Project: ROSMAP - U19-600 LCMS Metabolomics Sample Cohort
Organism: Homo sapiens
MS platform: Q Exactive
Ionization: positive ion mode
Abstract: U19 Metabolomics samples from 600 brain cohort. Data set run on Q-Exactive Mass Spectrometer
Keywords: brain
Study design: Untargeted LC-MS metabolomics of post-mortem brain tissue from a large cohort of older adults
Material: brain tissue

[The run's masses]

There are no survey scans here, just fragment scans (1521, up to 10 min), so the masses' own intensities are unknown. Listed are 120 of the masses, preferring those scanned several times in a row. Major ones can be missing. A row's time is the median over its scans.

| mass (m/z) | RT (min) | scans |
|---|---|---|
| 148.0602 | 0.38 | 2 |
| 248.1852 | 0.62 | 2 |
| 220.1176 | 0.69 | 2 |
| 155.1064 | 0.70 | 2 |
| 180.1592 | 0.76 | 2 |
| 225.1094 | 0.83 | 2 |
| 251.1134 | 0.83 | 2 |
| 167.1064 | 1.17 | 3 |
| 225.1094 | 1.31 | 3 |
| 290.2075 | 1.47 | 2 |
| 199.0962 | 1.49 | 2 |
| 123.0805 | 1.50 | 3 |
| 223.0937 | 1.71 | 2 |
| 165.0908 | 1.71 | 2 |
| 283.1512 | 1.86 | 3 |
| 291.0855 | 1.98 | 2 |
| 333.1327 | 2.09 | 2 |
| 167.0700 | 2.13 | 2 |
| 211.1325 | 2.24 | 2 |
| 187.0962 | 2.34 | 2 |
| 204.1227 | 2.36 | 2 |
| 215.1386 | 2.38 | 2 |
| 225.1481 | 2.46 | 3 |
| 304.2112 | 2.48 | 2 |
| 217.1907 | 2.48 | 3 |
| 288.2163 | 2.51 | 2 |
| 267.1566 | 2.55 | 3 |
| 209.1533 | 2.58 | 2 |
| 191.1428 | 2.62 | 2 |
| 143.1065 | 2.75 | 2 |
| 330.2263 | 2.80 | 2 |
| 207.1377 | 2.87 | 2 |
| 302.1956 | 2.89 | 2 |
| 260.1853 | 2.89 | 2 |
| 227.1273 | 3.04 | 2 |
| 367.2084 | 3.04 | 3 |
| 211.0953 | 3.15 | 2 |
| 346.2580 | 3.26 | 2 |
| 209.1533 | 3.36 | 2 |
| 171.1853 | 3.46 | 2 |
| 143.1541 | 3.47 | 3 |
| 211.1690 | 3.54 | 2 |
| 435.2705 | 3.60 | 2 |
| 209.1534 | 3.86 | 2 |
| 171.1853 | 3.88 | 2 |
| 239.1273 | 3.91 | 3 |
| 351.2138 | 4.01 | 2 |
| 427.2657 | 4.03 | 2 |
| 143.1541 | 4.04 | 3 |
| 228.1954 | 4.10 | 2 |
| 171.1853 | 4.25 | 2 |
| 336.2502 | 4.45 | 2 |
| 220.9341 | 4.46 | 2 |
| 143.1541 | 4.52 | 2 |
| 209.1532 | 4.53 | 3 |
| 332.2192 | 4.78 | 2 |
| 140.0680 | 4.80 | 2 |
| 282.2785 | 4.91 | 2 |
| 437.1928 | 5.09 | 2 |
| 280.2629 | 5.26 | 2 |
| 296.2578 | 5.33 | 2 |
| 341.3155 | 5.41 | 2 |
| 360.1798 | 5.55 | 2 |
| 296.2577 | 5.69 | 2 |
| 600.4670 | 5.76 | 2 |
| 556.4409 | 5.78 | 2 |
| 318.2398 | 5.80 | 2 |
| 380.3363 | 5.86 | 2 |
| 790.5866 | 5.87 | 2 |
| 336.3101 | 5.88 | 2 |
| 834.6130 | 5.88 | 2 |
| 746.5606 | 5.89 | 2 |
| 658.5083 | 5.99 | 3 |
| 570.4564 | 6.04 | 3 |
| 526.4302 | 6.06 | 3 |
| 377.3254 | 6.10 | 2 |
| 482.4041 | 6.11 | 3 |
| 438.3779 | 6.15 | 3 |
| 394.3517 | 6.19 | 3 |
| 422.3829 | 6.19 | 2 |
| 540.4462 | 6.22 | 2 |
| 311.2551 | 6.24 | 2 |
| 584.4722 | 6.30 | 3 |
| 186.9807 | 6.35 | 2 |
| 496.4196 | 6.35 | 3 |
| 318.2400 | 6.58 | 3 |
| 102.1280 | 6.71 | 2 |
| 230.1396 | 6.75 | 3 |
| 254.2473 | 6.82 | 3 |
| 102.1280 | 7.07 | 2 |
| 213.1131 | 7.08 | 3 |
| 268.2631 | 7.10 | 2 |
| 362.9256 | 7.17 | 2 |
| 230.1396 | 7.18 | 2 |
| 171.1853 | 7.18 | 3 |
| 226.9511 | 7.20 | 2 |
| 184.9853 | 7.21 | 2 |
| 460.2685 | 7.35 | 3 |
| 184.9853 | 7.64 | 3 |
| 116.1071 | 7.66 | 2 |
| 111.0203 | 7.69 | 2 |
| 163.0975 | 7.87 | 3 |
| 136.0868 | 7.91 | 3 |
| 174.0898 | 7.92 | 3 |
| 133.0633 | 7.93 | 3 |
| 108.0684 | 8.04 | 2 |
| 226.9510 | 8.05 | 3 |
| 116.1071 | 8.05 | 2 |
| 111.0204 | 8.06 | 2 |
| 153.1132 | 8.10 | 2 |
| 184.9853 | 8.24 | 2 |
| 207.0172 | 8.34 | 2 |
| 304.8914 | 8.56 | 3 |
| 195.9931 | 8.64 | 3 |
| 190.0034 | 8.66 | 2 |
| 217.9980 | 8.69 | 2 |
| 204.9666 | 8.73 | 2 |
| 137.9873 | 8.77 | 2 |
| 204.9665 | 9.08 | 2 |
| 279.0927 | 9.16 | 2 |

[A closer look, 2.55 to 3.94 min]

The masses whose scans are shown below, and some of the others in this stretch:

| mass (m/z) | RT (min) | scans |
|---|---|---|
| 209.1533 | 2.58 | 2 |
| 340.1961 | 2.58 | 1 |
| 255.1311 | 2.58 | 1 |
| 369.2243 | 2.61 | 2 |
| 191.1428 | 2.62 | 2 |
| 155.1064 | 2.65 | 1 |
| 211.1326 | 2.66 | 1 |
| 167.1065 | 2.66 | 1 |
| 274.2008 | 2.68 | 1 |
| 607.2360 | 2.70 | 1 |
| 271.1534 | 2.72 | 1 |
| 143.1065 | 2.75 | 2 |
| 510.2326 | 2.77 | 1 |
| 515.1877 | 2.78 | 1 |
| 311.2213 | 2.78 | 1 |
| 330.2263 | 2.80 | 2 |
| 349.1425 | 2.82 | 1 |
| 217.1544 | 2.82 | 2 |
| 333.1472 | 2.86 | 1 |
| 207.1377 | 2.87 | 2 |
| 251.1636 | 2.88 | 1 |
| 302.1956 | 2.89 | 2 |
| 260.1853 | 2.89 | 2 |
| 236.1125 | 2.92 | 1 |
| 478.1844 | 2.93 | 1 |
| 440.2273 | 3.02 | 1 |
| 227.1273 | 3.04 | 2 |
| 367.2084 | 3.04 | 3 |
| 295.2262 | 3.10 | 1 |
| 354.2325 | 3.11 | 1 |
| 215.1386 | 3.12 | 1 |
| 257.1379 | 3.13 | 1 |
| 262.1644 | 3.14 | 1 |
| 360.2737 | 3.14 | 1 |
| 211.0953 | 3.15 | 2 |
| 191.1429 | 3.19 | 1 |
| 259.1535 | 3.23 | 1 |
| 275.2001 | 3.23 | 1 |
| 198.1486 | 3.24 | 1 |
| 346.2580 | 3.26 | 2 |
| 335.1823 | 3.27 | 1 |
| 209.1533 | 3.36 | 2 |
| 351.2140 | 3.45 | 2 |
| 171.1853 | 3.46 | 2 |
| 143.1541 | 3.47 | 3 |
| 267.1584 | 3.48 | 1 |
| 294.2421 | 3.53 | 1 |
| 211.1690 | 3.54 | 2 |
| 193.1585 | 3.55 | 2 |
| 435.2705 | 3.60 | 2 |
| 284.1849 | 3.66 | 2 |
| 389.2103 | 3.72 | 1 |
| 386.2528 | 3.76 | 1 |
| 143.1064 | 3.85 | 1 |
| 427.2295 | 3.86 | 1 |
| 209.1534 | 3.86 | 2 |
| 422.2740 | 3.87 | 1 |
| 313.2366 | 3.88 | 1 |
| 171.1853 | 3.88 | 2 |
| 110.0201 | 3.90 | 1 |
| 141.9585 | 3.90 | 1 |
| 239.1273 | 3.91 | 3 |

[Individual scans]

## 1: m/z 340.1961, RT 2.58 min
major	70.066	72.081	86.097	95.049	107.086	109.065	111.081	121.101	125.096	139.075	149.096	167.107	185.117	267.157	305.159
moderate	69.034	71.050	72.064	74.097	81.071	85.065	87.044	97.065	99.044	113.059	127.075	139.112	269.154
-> Composition C14H30NO8+; not identified further. This scan alone may not settle the call. Confidence 0.97.
Annotated peaks:
- 305.159 = C14H25O7+
- 185.117 = C10H17O3+
- 167.107 = C10H15O2+
- 149.096 = C10H13O+
- 139.112 = C9H15O+
- 139.075 = C8H11O2+
- 127.075 = C7H11O2+
- 125.096 = C8H13O+
- 121.101 = C9H13+
- 113.059 = C6H9O2+
- 111.081 = C7H11O+
- 109.065 = C7H9O+
- 107.086 = C8H11+
- 99.044 = C5H7O2+
- 97.065 = C6H9O+
- 95.049 = C6H7O+
- 87.044 = C4H7O2+
- 85.065 = C5H9O+
- 81.071 = C6H9+
- 71.050 = C4H7O+
- 69.034 = C4H5O+

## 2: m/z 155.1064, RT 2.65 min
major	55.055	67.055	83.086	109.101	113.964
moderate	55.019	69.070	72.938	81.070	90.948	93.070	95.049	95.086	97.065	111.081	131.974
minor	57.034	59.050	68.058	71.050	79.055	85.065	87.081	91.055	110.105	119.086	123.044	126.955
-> C9H15O2+; most likely C9H14O2 as [M+H]+. No structure assigned. Confidence 0.90.
Annotated peaks:
- 111.081 = C7H11O+
- 109.101 = C8H13+
- 97.065 = C6H9O+
- 95.086 = C7H11+
- 95.049 = C6H7O+
- 93.070 = C7H9+
- 83.086 = C6H11+
- 81.070 = C6H9+
- 71.050 = C4H7O+
- 69.070 = C5H9+
- 67.055 = C5H7+
- 59.050 = C3H7O+
- 55.055 = C4H7+
- 55.019 = C3H3O+

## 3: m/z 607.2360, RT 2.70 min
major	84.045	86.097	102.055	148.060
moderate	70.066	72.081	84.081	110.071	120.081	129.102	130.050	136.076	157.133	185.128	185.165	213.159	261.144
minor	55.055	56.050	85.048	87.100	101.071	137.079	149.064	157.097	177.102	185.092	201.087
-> Fragments with one fitting formula: 157.133 C8H17N2O+, 148.060 C5H10NO4+, 136.076 C8H10NO+, 130.050 C5H8NO3+, 129.102 C6H13N2O+, 120.081 C8H10N+, 110.071 C5H8N3+, 102.055 C4H8NO2+, 86.097 C5H12N+, 84.081 C5H10N+, 84.045 C4H6NO+.

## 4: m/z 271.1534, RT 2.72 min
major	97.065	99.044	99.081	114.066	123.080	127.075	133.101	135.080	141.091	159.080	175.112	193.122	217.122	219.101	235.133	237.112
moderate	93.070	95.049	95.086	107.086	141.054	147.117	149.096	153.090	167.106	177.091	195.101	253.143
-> C14H23O5+; most likely C14H22O5 as [M+H]+. No structure assigned. Confidence 0.88.
Annotated peaks:
- 253.143 = C14H21O4+
- 237.112 = C13H17O4+
- 235.133 = C14H19O3+
- 219.101 = C13H15O3+
- 217.122 = C14H17O2+
- 195.101 = C11H15O3+
- 193.122 = C12H17O2+
- 177.091 = C11H13O2+
- 175.112 = C12H15O+
- 167.106 = C10H15O2+
- 159.080 = C11H11O+
- 153.090 = C9H13O2+
- 149.096 = C10H13O+
- 147.117 = C11H15+
- 141.091 = C8H13O2+
- 141.054 = C7H9O3+
- 135.080 = C9H11O+
- 133.101 = C10H13+
- 127.075 = C7H11O2+
- 123.080 = C8H11O+
- 107.086 = C8H11+
- 99.081 = C6H11O+
- 99.044 = C5H7O2+
- 97.065 = C6H9O+
- 95.086 = C7H11+
- 95.049 = C6H7O+
- 93.070 = C7H9+

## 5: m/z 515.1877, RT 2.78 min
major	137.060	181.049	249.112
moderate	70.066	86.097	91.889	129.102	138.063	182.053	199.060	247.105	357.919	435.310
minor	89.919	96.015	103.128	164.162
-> Fragments with one fitting formula: 129.102 C6H13N2O+, 86.097 C5H12N+.

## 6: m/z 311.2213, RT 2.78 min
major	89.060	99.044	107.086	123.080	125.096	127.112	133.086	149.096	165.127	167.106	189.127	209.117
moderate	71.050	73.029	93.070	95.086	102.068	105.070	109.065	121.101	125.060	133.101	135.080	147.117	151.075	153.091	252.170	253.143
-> C18H31O4+; most likely C18H30O4 as [M+H]+. No structure assigned. Confidence 0.84.
Annotated peaks:
- 253.143 = C14H21O4+
- 209.117 = C12H17O3+
- 167.106 = C10H15O2+
- 165.127 = C11H17O+
- 153.091 = C9H13O2+
- 151.075 = C9H11O2+
- 149.096 = C10H13O+
- 147.117 = C11H15+
- 135.080 = C9H11O+
- 133.101 = C10H13+
- 127.112 = C8H15O+
- 125.096 = C8H13O+
- 125.060 = C7H9O2+
- 123.080 = C8H11O+
- 121.101 = C9H13+
- 109.065 = C7H9O+
- 107.086 = C8H11+
- 105.070 = C8H9+
- 99.044 = C5H7O2+
- 95.086 = C7H11+
- 93.070 = C7H9+
- 73.029 = C3H5O2+
- 71.050 = C4H7O+

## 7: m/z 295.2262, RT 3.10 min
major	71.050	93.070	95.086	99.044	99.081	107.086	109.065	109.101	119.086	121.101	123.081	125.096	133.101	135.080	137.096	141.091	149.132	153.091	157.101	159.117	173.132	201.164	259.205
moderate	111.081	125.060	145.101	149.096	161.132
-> C18H31O3+; most likely C18H30O3 as [M+H]+. No structure assigned. Confidence 0.93.
Annotated peaks:
- 201.164 = C15H21+
- 161.132 = C12H17+
- 159.117 = C12H15+
- 157.101 = C12H13+
- 153.091 = C9H13O2+
- 149.132 = C11H17+
- 149.096 = C10H13O+
- 145.101 = C11H13+
- 141.091 = C8H13O2+
- 137.096 = C9H13O+
- 135.080 = C9H11O+
- 133.101 = C10H13+
- 125.096 = C8H13O+
- 125.060 = C7H9O2+
- 123.081 = C8H11O+
- 121.101 = C9H13+
- 119.086 = C9H11+
- 111.081 = C7H11O+
- 109.101 = C8H13+
- 109.065 = C7H9O+
- 107.086 = C8H11+
- 99.081 = C6H11O+
- 99.044 = C5H7O2+
- 95.086 = C7H11+
- 93.070 = C7H9+
- 71.050 = C4H7O+

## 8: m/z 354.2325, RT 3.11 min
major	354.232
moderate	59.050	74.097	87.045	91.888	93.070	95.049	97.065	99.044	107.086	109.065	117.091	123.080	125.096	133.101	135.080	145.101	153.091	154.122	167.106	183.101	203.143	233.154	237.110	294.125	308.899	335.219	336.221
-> Ion formula probably C18H34NaO5+. What was isolated is the M+1 isotope of that ion. Confidence 0.69.

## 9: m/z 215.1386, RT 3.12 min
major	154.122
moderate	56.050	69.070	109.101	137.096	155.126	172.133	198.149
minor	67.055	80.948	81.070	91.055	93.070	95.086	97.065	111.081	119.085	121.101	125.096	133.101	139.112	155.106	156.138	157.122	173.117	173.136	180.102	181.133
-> C10H19N2O3+; most likely C10H18N2O3 as [M+H]+. No structure assigned. Confidence 0.93.
Annotated peaks:
- 172.133 = C9H18NO2+
- 156.138 = C9H18NO+
- 154.122 = C9H16NO+
- 137.096 = C9H13O+
- 119.085 = C9H11+
- 109.101 = C8H13+
- 95.086 = C7H11+
- 69.070 = C5H9+
- 67.055 = C5H7+
- 56.050 = C3H6N+

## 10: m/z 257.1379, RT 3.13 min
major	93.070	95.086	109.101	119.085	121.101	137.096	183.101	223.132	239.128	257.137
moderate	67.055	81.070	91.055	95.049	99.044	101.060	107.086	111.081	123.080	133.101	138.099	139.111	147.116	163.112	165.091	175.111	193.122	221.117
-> C13H21O5+; most likely C13H20O5 as [M+H]+. No structure assigned. Confidence 0.74.
Annotated peaks:
- 257.137 = C13H21O5+ precursor
- 239.128 = C13H19O4+
- 221.117 = C13H17O3+
- 193.122 = C12H17O2+
- 183.101 = C10H15O3+
- 175.111 = C12H15O+
- 165.091 = C10H13O2+
- 163.112 = C11H15O+
- 147.116 = C11H15+
- 139.111 = C9H15O+
- 137.096 = C9H13O+
- 133.101 = C10H13+
- 123.080 = C8H11O+
- 121.101 = C9H13+
- 119.085 = C9H11+
- 111.081 = C7H11O+
- 109.101 = C8H13+
- 107.086 = C8H11+
- 101.060 = C5H9O2+
- 99.044 = C5H7O2+
- 95.086 = C7H11+
- 95.049 = C6H7O+
- 93.070 = C7H9+
- 91.055 = C7H7+
- 81.070 = C6H9+
- 67.055 = C5H7+

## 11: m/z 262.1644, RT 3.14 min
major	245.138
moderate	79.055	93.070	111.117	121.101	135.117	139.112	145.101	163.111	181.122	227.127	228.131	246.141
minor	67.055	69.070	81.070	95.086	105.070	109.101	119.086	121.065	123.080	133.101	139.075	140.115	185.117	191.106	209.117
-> Composition C12H24NO5+; not identified further. Confidence 1.00.
Annotated peaks:
- 245.138 = C12H21O5+
- 227.127 = C12H19O4+
- 181.122 = C11H17O2+
- 163.111 = C11H15O+
- 145.101 = C11H13+
- 139.112 = C9H15O+
- 135.117 = C10H15+
- 121.101 = C9H13+
- 119.086 = C9H11+
- 111.117 = C8H15+
- 95.086 = C7H11+
- 93.070 = C7H9+
- 79.055 = C6H7+

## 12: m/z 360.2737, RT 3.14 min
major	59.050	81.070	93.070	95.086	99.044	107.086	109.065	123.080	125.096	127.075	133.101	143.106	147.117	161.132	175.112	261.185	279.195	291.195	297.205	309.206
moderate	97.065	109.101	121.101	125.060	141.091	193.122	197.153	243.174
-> C19H38NO5+; most likely C19H34O5 as [M+NH4]+. No structure assigned. Confidence 0.76.
Annotated peaks:
- 297.205 = C17H29O4+
- 279.195 = C17H27O3+
- 261.185 = C17H25O2+
- 243.174 = C17H23O+
- 197.153 = C12H21O2+
- 193.122 = C12H17O2+
- 175.112 = C12H15O+
- 161.132 = C12H17+
- 147.117 = C11H15+
- 143.106 = C8H15O2+
- 141.091 = C8H13O2+
- 133.101 = C10H13+
- 127.075 = C7H11O2+
- 125.096 = C8H13O+
- 125.060 = C7H9O2+
- 123.080 = C8H11O+
- 121.101 = C9H13+
- 109.101 = C8H13+
- 109.065 = C7H9O+
- 107.086 = C8H11+
- 99.044 = C5H7O2+
- 97.065 = C6H9O+
- 95.086 = C7H11+
- 93.070 = C7H9+
- 81.070 = C6H9+
- 59.050 = C3H7O+

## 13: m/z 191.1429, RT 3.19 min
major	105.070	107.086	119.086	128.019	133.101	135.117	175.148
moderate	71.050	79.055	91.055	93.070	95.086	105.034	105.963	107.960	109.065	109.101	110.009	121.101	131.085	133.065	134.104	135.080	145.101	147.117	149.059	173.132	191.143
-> Composition C13H19O+; not identified further. Confidence 1.00.
Annotated peaks:
- 191.143 = C13H19O+ precursor
- 173.132 = C13H17+
- 147.117 = C11H15+
- 145.101 = C11H13+
- 135.117 = C10H15+
- 135.080 = C9H11O+
- 133.101 = C10H13+
- 133.065 = C9H9O+
- 131.085 = C10H11+
- 121.101 = C9H13+
- 119.086 = C9H11+
- 109.101 = C8H13+
- 109.065 = C7H9O+
- 107.086 = C8H11+
- 105.070 = C8H9+
- 105.034 = C7H5O+
- 95.086 = C7H11+
- 93.070 = C7H9+
- 91.055 = C7H7+
- 79.055 = C6H7+
- 71.050 = C4H7O+

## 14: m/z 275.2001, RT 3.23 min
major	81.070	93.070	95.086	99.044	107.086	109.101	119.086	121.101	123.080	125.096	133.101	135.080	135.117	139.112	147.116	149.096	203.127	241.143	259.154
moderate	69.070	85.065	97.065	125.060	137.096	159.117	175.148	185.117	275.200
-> Composition C18H27O2+; not identified further. Confidence 1.00.
Annotated peaks:
- 275.200 = C18H27O2+ precursor
- 175.148 = C13H19+
- 159.117 = C12H15+
- 149.096 = C10H13O+
- 147.116 = C11H15+
- 139.112 = C9H15O+
- 137.096 = C9H13O+
- 135.117 = C10H15+
- 135.080 = C9H11O+
- 133.101 = C10H13+
- 125.096 = C8H13O+
- 125.060 = C7H9O2+
- 123.080 = C8H11O+
- 121.101 = C9H13+
- 119.086 = C9H11+
- 109.101 = C8H13+
- 107.086 = C8H11+
- 99.044 = C5H7O2+
- 97.065 = C6H9O+
- 95.086 = C7H11+
- 93.070 = C7H9+
- 85.065 = C5H9O+
- 81.070 = C6H9+
- 69.070 = C5H9+

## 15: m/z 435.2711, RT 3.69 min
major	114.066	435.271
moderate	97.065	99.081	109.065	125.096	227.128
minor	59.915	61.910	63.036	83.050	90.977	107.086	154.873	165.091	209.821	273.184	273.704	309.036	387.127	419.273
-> Fragments with one fitting formula: 125.096 C8H13O+, 114.066 C4H8N3O+, 109.065 C7H9O+, 107.086 C8H11+, 99.081 C6H11O+, 97.065 C6H9O+.

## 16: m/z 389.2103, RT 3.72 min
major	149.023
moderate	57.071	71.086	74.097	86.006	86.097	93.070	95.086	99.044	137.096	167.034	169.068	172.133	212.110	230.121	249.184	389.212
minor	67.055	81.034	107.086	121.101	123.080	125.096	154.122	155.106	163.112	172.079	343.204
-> Candidate ion formulas, none certain: C18H33N2O5S+ 0.46. Fragments with one fitting formula: 172.133 C9H18NO2+, 167.034 C8H7O4+, 137.096 C9H13O+, 99.044 C5H7O2+, 95.086 C7H11+, 93.070 C7H9+, 86.097 C5H12N+.

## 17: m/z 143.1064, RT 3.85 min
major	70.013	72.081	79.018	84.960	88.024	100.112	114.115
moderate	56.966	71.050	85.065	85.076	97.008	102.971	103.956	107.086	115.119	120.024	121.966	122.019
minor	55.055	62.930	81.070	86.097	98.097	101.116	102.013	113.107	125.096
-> C8H15O2+; most likely C8H14O2 as [M+H]+. No structure assigned. Much of the strong signal is not assigned to this ion.

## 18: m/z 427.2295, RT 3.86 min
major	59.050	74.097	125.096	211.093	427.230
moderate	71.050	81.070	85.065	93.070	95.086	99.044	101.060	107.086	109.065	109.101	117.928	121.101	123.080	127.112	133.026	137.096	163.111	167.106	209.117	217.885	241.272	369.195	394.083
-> C20H36NaO8+; most likely C20H36O8 as [M+Na]+. No structure assigned. This scan alone may not settle the call. Confidence 0.88.
Annotated peaks:
- 427.230 = C20H36NaO8+ precursor
- 211.093 = C9H16NaO4+
- 209.117 = C12H17O3+
- 167.106 = C10H15O2+
- 163.111 = C11H15O+
- 137.096 = C9H13O+
- 133.026 = C6H6NaO2+
- 127.112 = C8H15O+
- 125.096 = C8H13O+
- 123.080 = C8H11O+
- 121.101 = C9H13+
- 109.101 = C8H13+
- 109.065 = C7H9O+
- 107.086 = C8H11+
- 101.060 = C5H9O2+
- 99.044 = C5H7O2+
- 95.086 = C7H11+
- 93.070 = C7H9+
- 85.065 = C5H9O+
- 81.070 = C6H9+
- 71.050 = C4H7O+
- 59.050 = C3H7O+

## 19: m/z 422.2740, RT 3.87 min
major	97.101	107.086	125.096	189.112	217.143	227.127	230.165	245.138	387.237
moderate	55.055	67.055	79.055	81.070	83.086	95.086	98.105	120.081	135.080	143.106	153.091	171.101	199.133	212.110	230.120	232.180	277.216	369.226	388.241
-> Elutes with scan 18, and the two masses fit one molecule, C20H36O8, as [M+Na]+ there and [M+NH4]+ here. That would make the ion C20H40NO8+.
Annotated peaks:
- 387.237 = C20H35O7+
- 277.216 = C18H29O2+
- 245.138 = C12H21O5+
- 227.127 = C12H19O4+
- 217.143 = C11H21O4+
- 199.133 = C11H19O3+
- 189.112 = C9H17O4+
- 171.101 = C9H15O3+
- 153.091 = C9H13O2+
- 143.106 = C8H15O2+
- 135.080 = C9H11O+
- 125.096 = C8H13O+
- 107.086 = C8H11+
- 97.101 = C7H13+
- 95.086 = C7H11+
- 83.086 = C6H11+
- 81.070 = C6H9+
- 79.055 = C6H7+
- 67.055 = C5H7+
- 55.055 = C4H7+

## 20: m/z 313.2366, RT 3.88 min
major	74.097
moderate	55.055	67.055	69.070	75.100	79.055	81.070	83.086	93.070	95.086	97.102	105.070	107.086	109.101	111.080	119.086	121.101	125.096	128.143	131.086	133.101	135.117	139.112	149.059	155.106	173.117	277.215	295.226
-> C18H33O4+; most likely C18H32O4 as [M+H]+. No structure assigned. Confidence 0.80.
Annotated peaks:
- 295.226 = C18H31O3+
- 173.117 = C9H17O3+
- 155.106 = C9H15O2+
- 149.059 = C9H9O2+
- 139.112 = C9H15O+
- 135.117 = C10H15+
- 133.101 = C10H13+
- 131.086 = C10H11+
- 125.096 = C8H13O+
- 121.101 = C9H13+
- 119.086 = C9H11+
- 111.080 = C7H11O+
- 109.101 = C8H13+
- 107.086 = C8H11+
- 105.070 = C8H9+
- 97.102 = C7H13+
- 95.086 = C7H11+
- 93.070 = C7H9+
- 83.086 = C6H11+
- 81.070 = C6H9+
- 79.055 = C6H7+
- 69.070 = C5H9+
- 67.055 = C5H7+
- 55.055 = C4H7+

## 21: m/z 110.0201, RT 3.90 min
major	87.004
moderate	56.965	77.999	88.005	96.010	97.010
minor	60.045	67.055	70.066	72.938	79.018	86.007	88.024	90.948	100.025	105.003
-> Reads as inorganic or metal-containing ion. This scan alone may not settle the call. Confidence 0.89.

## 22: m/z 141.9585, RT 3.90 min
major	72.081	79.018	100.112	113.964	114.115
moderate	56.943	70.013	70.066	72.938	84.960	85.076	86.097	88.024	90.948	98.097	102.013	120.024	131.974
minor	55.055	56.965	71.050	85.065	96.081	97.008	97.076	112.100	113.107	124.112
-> Probably not a sample metabolite as such: iron adduct ion, FeC3H4NO2+. This scan alone may not settle the call. Confidence 0.95.

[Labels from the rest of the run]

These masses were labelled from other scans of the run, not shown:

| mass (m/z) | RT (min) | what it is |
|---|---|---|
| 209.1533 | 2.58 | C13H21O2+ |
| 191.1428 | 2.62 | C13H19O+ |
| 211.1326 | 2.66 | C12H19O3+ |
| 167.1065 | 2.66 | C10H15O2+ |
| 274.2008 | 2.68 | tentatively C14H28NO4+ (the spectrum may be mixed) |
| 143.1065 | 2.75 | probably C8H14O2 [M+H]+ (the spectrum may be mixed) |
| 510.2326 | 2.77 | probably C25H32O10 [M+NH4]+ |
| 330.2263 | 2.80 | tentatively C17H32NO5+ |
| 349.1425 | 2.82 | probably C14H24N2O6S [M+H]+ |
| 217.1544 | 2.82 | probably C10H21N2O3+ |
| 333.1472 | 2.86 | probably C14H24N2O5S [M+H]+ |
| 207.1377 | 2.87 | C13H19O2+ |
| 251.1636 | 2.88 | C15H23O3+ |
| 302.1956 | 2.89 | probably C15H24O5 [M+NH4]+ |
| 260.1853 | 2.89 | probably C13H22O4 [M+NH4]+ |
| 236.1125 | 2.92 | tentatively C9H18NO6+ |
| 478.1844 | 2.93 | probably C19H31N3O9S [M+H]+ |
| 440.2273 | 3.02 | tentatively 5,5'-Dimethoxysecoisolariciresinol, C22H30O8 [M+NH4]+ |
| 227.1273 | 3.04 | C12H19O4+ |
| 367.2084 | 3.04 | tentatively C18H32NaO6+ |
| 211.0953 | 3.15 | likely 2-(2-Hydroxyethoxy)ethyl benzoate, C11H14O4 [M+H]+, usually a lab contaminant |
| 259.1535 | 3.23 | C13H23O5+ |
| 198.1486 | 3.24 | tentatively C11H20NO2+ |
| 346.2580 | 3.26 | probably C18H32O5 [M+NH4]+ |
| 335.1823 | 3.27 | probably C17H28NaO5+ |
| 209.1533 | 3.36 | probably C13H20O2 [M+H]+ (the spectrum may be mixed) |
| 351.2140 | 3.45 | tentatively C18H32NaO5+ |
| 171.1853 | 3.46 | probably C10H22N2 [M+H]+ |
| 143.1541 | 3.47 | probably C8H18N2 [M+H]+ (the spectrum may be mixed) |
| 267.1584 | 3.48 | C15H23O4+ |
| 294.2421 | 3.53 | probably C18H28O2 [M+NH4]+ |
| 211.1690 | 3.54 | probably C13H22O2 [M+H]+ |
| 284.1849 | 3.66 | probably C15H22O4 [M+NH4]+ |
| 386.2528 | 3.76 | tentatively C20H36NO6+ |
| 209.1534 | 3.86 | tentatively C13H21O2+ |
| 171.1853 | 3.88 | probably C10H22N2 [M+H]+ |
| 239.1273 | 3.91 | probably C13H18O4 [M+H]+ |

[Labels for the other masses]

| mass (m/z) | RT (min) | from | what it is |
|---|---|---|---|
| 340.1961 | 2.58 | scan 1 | probably C14H30NO8+ |
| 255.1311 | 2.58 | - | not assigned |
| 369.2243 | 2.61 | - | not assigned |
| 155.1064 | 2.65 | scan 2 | probably C9H14O2 [M+H]+ |
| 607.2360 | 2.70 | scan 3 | not assigned |
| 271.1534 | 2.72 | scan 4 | probably C14H22O5 [M+H]+ |
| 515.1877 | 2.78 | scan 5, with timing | probably [M+Na]+ of the molecule that gives 510.2326 (C25H32O10) |
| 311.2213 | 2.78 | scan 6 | probably C18H30O4 [M+H]+ |
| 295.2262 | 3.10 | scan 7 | probably C18H30O3 [M+H]+ |
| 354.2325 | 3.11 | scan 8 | perhaps an isotope peak of C18H34NaO5+ |
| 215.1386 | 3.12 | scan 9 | probably C10H18N2O3 [M+H]+ |
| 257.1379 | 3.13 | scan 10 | probably C13H20O5 [M+H]+ |
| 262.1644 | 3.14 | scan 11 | C12H24NO5+ |
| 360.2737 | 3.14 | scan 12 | probably C19H34O5 [M+NH4]+ |
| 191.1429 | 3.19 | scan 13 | C13H19O+ |
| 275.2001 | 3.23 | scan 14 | C18H27O2+ |
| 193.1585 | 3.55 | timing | probably [M+H-H2O]+ of the molecule that gives 211.1690 (C13H22O2) |
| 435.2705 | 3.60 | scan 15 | not assigned |
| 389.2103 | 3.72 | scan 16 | not assigned |
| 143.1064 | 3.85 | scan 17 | probably C8H14O2 [M+H]+ (the spectrum may be mixed) |
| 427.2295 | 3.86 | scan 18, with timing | probably [M+Na]+ of the molecule that gives 422.2740 (C20H36O8) |
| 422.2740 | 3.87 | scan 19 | probably C20H36O8 [M+NH4]+ |
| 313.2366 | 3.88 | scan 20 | probably C18H32O4 [M+H]+ |
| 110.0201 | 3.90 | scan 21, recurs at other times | probably an inorganic or metal-containing ion (perhaps background, or a peak's tail) |
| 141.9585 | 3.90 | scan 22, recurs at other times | probably an iron adduct ion (perhaps background, or a peak's tail) |

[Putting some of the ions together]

- At 2.77 min, 2 masses probably come from one molecule, C25H32O10: 510.2326 [M+NH4]+ and 515.1877 [M+Na]+.
- At 3.54 min, 2 masses probably come from one molecule, C13H22O2: 211.1690 [M+H]+ and 193.1585 [M+H-H2O]+.
- At 3.87 min, 2 masses probably come from one molecule, C20H36O8: 422.2740 [M+NH4]+ and 427.2295 [M+Na]+.